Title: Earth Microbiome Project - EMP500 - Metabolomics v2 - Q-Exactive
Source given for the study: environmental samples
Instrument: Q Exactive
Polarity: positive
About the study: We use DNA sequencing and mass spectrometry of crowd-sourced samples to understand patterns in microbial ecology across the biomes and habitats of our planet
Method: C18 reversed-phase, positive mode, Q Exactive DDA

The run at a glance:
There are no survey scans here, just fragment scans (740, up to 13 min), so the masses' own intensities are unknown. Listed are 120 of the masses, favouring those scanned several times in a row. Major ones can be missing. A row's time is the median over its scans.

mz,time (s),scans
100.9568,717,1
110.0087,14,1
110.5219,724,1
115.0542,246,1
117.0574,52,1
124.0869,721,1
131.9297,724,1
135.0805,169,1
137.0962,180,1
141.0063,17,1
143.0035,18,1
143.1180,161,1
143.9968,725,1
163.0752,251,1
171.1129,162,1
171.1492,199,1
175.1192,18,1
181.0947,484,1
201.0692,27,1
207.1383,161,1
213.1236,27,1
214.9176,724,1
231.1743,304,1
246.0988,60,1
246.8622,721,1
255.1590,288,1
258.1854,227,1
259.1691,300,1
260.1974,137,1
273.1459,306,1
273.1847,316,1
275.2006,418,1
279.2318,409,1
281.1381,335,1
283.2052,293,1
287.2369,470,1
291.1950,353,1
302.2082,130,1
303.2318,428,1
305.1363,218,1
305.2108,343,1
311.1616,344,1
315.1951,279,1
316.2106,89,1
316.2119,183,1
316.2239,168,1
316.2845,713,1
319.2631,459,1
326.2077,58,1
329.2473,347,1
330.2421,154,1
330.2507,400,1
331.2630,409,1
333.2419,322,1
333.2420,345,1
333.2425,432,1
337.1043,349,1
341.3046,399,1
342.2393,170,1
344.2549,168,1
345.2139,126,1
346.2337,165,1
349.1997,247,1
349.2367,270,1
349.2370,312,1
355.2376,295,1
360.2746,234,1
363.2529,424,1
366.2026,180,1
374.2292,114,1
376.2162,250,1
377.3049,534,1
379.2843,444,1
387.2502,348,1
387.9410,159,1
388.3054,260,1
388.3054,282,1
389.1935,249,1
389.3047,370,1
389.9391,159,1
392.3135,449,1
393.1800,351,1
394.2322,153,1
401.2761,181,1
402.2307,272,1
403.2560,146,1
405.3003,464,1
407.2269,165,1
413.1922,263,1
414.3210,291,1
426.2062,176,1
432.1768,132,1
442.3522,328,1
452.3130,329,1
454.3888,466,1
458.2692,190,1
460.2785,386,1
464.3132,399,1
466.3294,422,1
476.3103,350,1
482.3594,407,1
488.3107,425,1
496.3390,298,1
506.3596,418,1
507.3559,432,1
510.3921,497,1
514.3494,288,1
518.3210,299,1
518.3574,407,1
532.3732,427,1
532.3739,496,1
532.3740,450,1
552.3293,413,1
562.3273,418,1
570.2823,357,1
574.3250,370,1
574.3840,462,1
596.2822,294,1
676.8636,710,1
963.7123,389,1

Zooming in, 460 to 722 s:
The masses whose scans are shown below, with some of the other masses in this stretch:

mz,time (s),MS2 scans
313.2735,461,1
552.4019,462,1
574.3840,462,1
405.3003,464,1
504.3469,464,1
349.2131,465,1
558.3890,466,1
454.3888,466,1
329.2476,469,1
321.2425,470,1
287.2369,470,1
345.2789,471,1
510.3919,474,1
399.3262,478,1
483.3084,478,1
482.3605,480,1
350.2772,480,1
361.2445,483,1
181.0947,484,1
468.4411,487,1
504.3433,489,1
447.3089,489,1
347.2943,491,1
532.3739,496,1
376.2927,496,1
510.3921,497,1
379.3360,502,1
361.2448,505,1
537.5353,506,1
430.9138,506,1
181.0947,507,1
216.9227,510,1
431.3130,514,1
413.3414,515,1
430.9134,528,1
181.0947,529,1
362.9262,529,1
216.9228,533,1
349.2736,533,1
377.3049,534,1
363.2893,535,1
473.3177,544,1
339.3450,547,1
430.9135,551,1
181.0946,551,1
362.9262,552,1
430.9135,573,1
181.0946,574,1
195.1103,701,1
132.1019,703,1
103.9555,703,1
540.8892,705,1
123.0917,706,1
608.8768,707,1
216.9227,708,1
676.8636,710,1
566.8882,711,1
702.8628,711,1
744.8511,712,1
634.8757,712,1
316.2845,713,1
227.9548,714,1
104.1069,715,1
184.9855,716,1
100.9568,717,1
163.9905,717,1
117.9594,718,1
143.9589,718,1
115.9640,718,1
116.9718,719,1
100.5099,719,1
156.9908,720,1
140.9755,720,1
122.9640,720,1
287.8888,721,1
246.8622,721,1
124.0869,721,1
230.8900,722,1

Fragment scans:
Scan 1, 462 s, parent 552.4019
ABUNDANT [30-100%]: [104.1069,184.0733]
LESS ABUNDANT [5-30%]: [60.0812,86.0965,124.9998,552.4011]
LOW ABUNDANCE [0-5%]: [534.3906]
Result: Level 3: LPC 20:0 | C28H58NO7P | [M+H]+.
Peaks: 60.0812: C3H10N+; 86.0965: C5H12N+; 104.1069: C5H14NO+; 124.9998: C2H6O4P+; 184.0733: C5H15NO4P+; 552.4011: C28H59NO7P+ (precursor)

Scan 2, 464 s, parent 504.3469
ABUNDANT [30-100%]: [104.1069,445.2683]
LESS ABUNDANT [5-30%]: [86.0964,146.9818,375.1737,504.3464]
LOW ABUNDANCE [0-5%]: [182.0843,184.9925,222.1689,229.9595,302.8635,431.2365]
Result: Likely the lipid LPC 18:1 (C26H52NO7P, [M+H-H2O]+).
Peaks: 86.0964: C5H12N+; 104.1069: C5H14NO+; 504.3464: C26H51NO6P+ (precursor)

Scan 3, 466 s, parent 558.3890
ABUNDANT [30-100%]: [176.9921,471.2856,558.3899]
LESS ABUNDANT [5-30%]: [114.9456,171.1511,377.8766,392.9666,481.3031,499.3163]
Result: Ion formula probably C28H58NNaO6P+.
Peaks: 176.9921: C3H7NaO5P+; 471.2856: C23H45NaO6P+ loss of C5H13N; 499.3163: C25H49NaO6P+ loss of C3H9N; 558.3899: C28H58NNaO6P+ (precursor)
Possible structures for C28H58NO6P [M+Na]+ (probability): CCCCCCCCCCCCCCCCCCOCC(CP(=O)([O-])OCC[N+](C)(C)C)OC(C)=O, p=11%; CCCCCCCCCCCCCCCCCCOCC(COP(=O)([O-])CC[N+](C)(C)C)OC(C)=O, p=8%; not listed, p=81%

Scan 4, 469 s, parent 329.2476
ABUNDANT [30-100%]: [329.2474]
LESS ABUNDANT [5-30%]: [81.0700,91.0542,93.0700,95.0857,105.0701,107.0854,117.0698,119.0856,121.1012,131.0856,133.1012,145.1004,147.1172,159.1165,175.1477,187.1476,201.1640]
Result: Composition C22H33O2+; not identified further. Likely class: Fatty Acyls.
Peaks: 81.0700: C6H9+; 91.0542: C7H7+; 93.0700: C7H9+; 95.0857: C7H11+; 105.0701: C8H9+; 107.0854: C8H11+; 117.0698: C9H9+; 119.0856: C9H11+; 121.1012: C9H13+; 131.0856: C10H11+; 133.1012: C10H13+; 145.1004: C11H13+; 147.1172: C11H15+; 159.1165: C12H15+; 175.1477: C13H19+; 187.1476: C14H19+; 201.1640: C15H21+; 329.2474: C22H33O2+ (precursor)

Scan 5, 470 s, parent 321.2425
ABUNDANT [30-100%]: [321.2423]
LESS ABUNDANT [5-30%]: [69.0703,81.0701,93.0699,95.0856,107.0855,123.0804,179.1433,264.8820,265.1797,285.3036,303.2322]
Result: Composition C20H33O3+; not identified further.
Peaks: 69.0703: C5H9+; 81.0701: C6H9+; 93.0699: C7H9+; 95.0856: C7H11+; 107.0855: C8H11+; 123.0804: C8H11O+; 179.1433: C12H19O+; 265.1797: C16H25O3+ loss of C4H8; 303.2322: C20H31O2+ loss of H2O; 321.2423: C20H33O3+ (precursor)

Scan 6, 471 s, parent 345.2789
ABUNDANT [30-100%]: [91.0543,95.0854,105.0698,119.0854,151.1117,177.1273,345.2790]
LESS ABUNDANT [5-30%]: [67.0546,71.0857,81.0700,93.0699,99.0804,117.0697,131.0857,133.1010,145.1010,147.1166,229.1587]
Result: Composition C23H37O2+; not identified further.
Peaks: 67.0546: C5H7+; 71.0857: C5H11+; 81.0700: C6H9+; 91.0543: C7H7+; 93.0699: C7H9+; 95.0854: C7H11+; 99.0804: C6H11O+; 105.0698: C8H9+; 117.0697: C9H9+; 119.0854: C9H11+; 131.0857: C10H11+; 133.1010: C10H13+; 145.1010: C11H13+; 147.1166: C11H15+; 151.1117: C10H15O+; 177.1273: C12H17O+; 229.1587: C16H21O+; 345.2790: C23H37O2+ (precursor)

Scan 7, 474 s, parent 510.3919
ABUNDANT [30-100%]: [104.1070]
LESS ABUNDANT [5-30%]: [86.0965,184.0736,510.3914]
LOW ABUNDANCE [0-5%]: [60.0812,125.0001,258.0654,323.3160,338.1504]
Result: C26H56NO6P, seen as [M+H]+: LPC O-18:0. (ether lysophosphatidylcholine).
Peaks: 60.0812: C3H10N+; 86.0965: C5H12N+; 104.1070: C5H14NO+; 125.0001: C2H6O4P+; 184.0736: C5H15NO4P+; 510.3914: C26H57NO6P+ (precursor)

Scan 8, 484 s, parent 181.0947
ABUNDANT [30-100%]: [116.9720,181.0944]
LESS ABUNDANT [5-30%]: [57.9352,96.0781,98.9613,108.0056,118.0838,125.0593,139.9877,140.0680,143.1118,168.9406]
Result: Ion formula probably C7H14N2NaO2+. Much of the strong signal is not assigned to this ion.

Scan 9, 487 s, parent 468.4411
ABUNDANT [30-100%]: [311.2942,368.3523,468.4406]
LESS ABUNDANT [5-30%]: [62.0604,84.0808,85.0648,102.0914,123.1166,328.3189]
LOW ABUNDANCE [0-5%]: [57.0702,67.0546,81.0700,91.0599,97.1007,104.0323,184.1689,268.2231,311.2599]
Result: Likely CCCCCCCCCCCCCCCCCC(=O)OCCN1C(C)(C)CC(O)CC1(C)C or a close isomer (C29H57NO3, [M+H]+). Likely class: Fatty Acyls.
Peaks: 57.0702: C4H9+; 62.0604: C2H8NO+; 84.0808: C5H10N+; 85.0648: C5H9O+; 102.0914: C5H12NO+; 123.1166: C9H15+; 184.1689: C11H22NO+; 311.2942: C20H39O2+; 368.3523: C23H46NO2+; 468.4406: C29H58NO3+ (precursor)

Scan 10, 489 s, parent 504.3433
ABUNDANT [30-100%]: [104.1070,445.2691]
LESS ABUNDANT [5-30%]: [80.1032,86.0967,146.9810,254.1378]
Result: Tentatively the lipid LPC O-16:0 (C24H52NO6P, [M+Na]+).
Peaks: 86.0967: C5H12N+; 104.1070: C5H14NO+; 146.9810: C2H5NaO4P+; 445.2691: C21H43NaO6P+ loss of C3H9N

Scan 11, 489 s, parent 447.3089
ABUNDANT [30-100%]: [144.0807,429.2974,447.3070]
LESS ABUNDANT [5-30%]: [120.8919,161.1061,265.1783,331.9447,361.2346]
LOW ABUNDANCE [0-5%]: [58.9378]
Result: Ion formula probably C25H44NaO5+. A better scan would help confirm this.

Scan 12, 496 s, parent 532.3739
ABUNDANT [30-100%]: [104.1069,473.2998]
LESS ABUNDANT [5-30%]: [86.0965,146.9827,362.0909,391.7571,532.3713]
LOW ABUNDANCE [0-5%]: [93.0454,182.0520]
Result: Likely the lipid LPC O-18:0 (C26H56NO6P, [M+Na]+).
Peaks: 86.0965: C5H12N+; 104.1069: C5H14NO+; 146.9827: C2H5NaO4P+; 473.2998: C23H47NaO6P+ loss of C3H9N; 532.3713: C26H56NNaO6P+ (precursor)

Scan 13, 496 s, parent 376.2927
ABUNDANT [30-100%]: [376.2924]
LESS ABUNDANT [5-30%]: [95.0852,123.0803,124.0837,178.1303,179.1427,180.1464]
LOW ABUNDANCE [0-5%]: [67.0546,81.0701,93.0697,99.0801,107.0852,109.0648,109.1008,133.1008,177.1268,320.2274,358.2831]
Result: Ion formula probably C24H39O3+. The selected precursor is its M+1 isotope peak.

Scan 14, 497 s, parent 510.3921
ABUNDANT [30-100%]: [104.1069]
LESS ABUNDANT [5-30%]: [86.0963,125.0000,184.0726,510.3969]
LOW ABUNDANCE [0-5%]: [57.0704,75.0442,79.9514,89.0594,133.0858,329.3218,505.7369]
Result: Elutes with scan 12, and the two masses fit one molecule, C26H56NO6P, as [M+Na]+ there and [M+H]+ here. [M+H]+ of LPC O-18:0, C26H56NO6P; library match, given at the level the spectrum supports. Compound class: ether lysophosphatidylcholine.
Peaks: 57.0704: C4H9+; 75.0442: C3H7O2+; 86.0963: C5H12N+; 104.1069: C5H14NO+; 125.0000: C2H6O4P+; 184.0726: C5H15NO4P+; 510.3969: C26H57NO6P+ (precursor)

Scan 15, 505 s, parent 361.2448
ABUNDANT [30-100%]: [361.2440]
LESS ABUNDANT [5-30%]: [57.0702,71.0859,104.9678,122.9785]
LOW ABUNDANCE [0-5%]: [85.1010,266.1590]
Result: Fragments with one fitting formula: 85.1010 C6H13+, 71.0859 C5H11+, 57.0702 C4H9+.

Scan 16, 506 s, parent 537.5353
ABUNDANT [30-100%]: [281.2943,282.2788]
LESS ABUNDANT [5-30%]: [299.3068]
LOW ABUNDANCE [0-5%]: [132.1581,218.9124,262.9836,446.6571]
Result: Likely N-[2-(hexadecanoylamino)ethyl]hexadecanamide, CCCCCCCCCCCCCCCC(=O)NCCNC(=O)CCCCCCCCCCCCCCC or a close isomer (C34H68N2O2, [M+H]+). Likely class: Fatty Acyls.
Peaks: 281.2943: C18H37N2+; 282.2788: C18H36NO+; 299.3068: C18H39N2O+

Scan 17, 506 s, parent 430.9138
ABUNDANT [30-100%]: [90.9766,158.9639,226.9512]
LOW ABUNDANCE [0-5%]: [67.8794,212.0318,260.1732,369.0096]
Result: Likely salt cluster ion.

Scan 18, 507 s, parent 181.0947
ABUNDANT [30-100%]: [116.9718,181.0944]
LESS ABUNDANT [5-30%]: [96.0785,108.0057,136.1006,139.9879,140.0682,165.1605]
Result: Ion formula probably C7H14N2NaO2+.

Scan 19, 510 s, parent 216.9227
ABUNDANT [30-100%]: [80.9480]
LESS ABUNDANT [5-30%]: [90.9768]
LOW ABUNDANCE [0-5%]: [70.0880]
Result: Likely salt cluster ion: C2H2O4ClNa4+. A better scan would help confirm this.

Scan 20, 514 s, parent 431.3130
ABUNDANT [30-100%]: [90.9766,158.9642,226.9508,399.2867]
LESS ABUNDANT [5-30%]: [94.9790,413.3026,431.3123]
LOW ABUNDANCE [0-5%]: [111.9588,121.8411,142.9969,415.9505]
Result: Composition C25H44NaO4+; not identified further. This ion alone may not settle the call. Much of the strong signal is not assigned to this ion.

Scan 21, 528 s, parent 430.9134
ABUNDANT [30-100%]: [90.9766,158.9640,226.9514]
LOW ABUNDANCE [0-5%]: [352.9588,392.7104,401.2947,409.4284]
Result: Likely salt cluster ion.

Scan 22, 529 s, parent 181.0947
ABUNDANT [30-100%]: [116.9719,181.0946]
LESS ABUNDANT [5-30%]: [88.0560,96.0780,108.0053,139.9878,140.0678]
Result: Ion formula probably C7H14N2NaO2+.

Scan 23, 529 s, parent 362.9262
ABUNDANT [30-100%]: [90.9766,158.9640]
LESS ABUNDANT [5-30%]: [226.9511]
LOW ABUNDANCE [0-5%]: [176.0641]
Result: Likely salt cluster ion.

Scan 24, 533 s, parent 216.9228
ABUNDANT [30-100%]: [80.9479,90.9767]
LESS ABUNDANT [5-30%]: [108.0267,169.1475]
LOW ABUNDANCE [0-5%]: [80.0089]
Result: Likely inorganic or metal-containing ion.

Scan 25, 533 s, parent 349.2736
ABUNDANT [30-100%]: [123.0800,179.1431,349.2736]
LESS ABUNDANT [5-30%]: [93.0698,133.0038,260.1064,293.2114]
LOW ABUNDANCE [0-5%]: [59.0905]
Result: Tentatively 12,15-Epoxy-13,14-dimethyleicosa-10,12,14-trienoic acid, CCCCCc1oc(C=CCCCCCCCCC(=O)O)c(C)c1C or a related isomer (C22H36O3, [M+H]+).
Peaks: 93.0698: C7H9+; 123.0800: C8H11O+; 179.1431: C12H19O+; 293.2114: C18H29O3+ loss of C4H8; 349.2736: C22H37O3+ (precursor)
Possible structures for C22H36O3 [M+H]+ (probability): 12,15-Epoxy-13,14-dimethyleicosa-10,12,14-trienoic acid, CCCCCc1oc(C=CCCCCCCCCC(=O)O)c(C)c1C, p=38%; not listed, p=62%

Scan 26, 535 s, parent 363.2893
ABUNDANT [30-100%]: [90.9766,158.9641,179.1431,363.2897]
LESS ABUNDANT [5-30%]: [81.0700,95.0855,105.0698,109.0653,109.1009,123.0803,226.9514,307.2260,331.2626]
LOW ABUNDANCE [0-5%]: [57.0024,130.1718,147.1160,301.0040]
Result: Composition C23H39O3+; not identified further. A better scan would help confirm this.

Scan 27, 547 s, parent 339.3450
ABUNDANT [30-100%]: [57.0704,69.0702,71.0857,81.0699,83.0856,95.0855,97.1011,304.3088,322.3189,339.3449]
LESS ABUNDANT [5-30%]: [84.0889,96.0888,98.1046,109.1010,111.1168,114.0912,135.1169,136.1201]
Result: Tentatively the lipid FA 22:1 amide (C22H43NO, [M+H]+). The selected precursor is its M+1 isotope peak.

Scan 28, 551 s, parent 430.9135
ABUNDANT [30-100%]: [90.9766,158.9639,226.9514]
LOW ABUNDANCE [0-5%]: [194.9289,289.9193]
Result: Likely salt cluster ion.

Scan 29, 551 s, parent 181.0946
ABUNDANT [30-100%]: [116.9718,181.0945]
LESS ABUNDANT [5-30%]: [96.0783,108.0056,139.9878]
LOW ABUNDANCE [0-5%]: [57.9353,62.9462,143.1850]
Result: Ion formula probably C7H14N2NaO2+.

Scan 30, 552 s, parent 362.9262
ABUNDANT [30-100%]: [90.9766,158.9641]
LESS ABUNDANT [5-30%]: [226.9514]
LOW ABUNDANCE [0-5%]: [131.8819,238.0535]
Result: Likely salt cluster ion.

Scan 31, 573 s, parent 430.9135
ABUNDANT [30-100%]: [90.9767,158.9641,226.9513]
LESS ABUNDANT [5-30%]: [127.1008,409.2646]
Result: Likely salt cluster ion.

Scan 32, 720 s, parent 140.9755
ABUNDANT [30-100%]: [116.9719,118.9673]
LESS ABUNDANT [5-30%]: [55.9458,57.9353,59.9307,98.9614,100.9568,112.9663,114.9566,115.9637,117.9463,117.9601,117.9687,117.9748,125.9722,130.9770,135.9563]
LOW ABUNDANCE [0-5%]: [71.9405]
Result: Likely inorganic or metal-containing ion.

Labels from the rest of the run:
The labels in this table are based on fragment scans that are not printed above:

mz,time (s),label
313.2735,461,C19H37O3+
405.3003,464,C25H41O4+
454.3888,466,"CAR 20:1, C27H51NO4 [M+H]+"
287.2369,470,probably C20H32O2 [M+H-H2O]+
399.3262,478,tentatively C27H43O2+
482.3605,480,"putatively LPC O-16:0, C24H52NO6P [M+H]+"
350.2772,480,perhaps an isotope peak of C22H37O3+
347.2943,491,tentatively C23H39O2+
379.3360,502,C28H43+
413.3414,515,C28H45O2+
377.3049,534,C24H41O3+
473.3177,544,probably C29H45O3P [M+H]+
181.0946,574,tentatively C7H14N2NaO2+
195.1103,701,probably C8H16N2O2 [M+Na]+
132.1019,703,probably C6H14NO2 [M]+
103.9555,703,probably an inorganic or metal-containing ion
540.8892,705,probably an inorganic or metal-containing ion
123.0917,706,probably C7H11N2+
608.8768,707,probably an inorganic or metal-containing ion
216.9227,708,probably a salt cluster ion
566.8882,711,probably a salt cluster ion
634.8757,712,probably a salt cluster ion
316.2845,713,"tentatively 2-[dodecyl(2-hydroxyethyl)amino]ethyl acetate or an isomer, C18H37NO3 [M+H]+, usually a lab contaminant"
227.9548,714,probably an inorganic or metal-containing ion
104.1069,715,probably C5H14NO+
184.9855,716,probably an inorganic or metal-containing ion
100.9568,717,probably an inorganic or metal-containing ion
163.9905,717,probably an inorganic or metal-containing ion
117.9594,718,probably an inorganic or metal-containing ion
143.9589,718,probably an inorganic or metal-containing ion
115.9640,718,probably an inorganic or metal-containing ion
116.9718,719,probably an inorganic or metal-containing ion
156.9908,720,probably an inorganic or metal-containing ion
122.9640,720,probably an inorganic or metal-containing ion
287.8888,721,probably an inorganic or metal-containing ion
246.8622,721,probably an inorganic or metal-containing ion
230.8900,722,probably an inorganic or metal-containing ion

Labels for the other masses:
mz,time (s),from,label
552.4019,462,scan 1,"LPC 20:0, C28H58NO7P [M+H]+"
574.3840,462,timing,probably [M+Na]+ of the molecule that gives 552.4019 (LPC 20:0)
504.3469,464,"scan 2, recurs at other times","likely LPC 18:1, C26H52NO7P [M+H-H2O]+ (perhaps background, or a peak's tail)"
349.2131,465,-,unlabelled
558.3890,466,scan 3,tentatively C28H58NNaO6P+
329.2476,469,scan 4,C22H33O2+
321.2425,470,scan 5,C20H33O3+
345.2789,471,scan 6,C23H37O2+
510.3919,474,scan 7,"putatively LPC O-18:0, C26H56NO6P [M+H]+"
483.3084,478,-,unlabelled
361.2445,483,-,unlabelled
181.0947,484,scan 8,tentatively C7H14N2NaO2+ (the spectrum may be mixed)
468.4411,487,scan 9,"likely CCCCCCCCCCCCCCCCCC(=O)OCCN1C(C)(C)CC(O)CC1(C)C or an isomer, C29H57NO3 [M+H]+, usually a lab contaminant"
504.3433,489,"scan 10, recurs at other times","tentatively LPC O-16:0, C24H52NO6P [M+Na]+ (perhaps background, or a peak's tail)"
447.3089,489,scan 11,tentatively C25H44NaO5+
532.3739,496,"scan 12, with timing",probably [M+Na]+ of the molecule that gives 510.3921 (putatively LPC O-18:0)
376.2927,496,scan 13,perhaps an isotope peak of C24H39O3+
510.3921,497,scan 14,"putatively LPC O-18:0, C26H56NO6P [M+H]+"
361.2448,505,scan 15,unlabelled
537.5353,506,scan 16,"likely N-[2-(hexadecanoylamino)ethyl]hexadecanamide or an isomer, C34H68N2O2 [M+H]+, usually a lab contaminant"
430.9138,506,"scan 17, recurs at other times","probably a salt cluster ion (perhaps background, or a peak's tail)"
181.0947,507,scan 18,tentatively C7H14N2NaO2+
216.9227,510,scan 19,probably a salt cluster ion
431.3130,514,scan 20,probably C25H44NaO4+ (the spectrum may be mixed)
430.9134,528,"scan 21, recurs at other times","probably a salt cluster ion (perhaps background, or a peak's tail)"
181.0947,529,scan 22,tentatively C7H14N2NaO2+
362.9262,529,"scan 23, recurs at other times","probably a salt cluster ion (perhaps background, or a peak's tail)"
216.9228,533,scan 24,probably an inorganic or metal-containing ion
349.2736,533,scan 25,"tentatively 12,15-Epoxy-13,14-dimethyleicosa-10,12,14-trienoic acid or an isomer, C22H36O3 [M+H]+"
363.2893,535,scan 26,probably C23H39O3+
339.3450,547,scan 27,perhaps an isotope peak of C22H44NO+
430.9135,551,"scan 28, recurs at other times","probably a salt cluster ion (perhaps background, or a peak's tail)"
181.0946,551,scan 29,tentatively C7H14N2NaO2+
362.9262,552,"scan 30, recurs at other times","probably a salt cluster ion (perhaps background, or a peak's tail)"
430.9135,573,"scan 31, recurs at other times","probably a salt cluster ion (perhaps background, or a peak's tail)"
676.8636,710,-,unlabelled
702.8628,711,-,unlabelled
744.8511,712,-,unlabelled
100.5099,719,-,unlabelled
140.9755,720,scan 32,probably an inorganic or metal-containing ion
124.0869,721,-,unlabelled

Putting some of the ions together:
- At 462 s, 2 masses probably come from one molecule, LPC 20:0 (C28H58NO7P): 552.4019 [M+H]+ and 574.3840 [M+Na]+.
- At 497 s, 2 masses probably come from one molecule, putatively LPC O-18:0 (C26H56NO6P): 510.3921 [M+H]+ and 532.3739 [M+Na]+.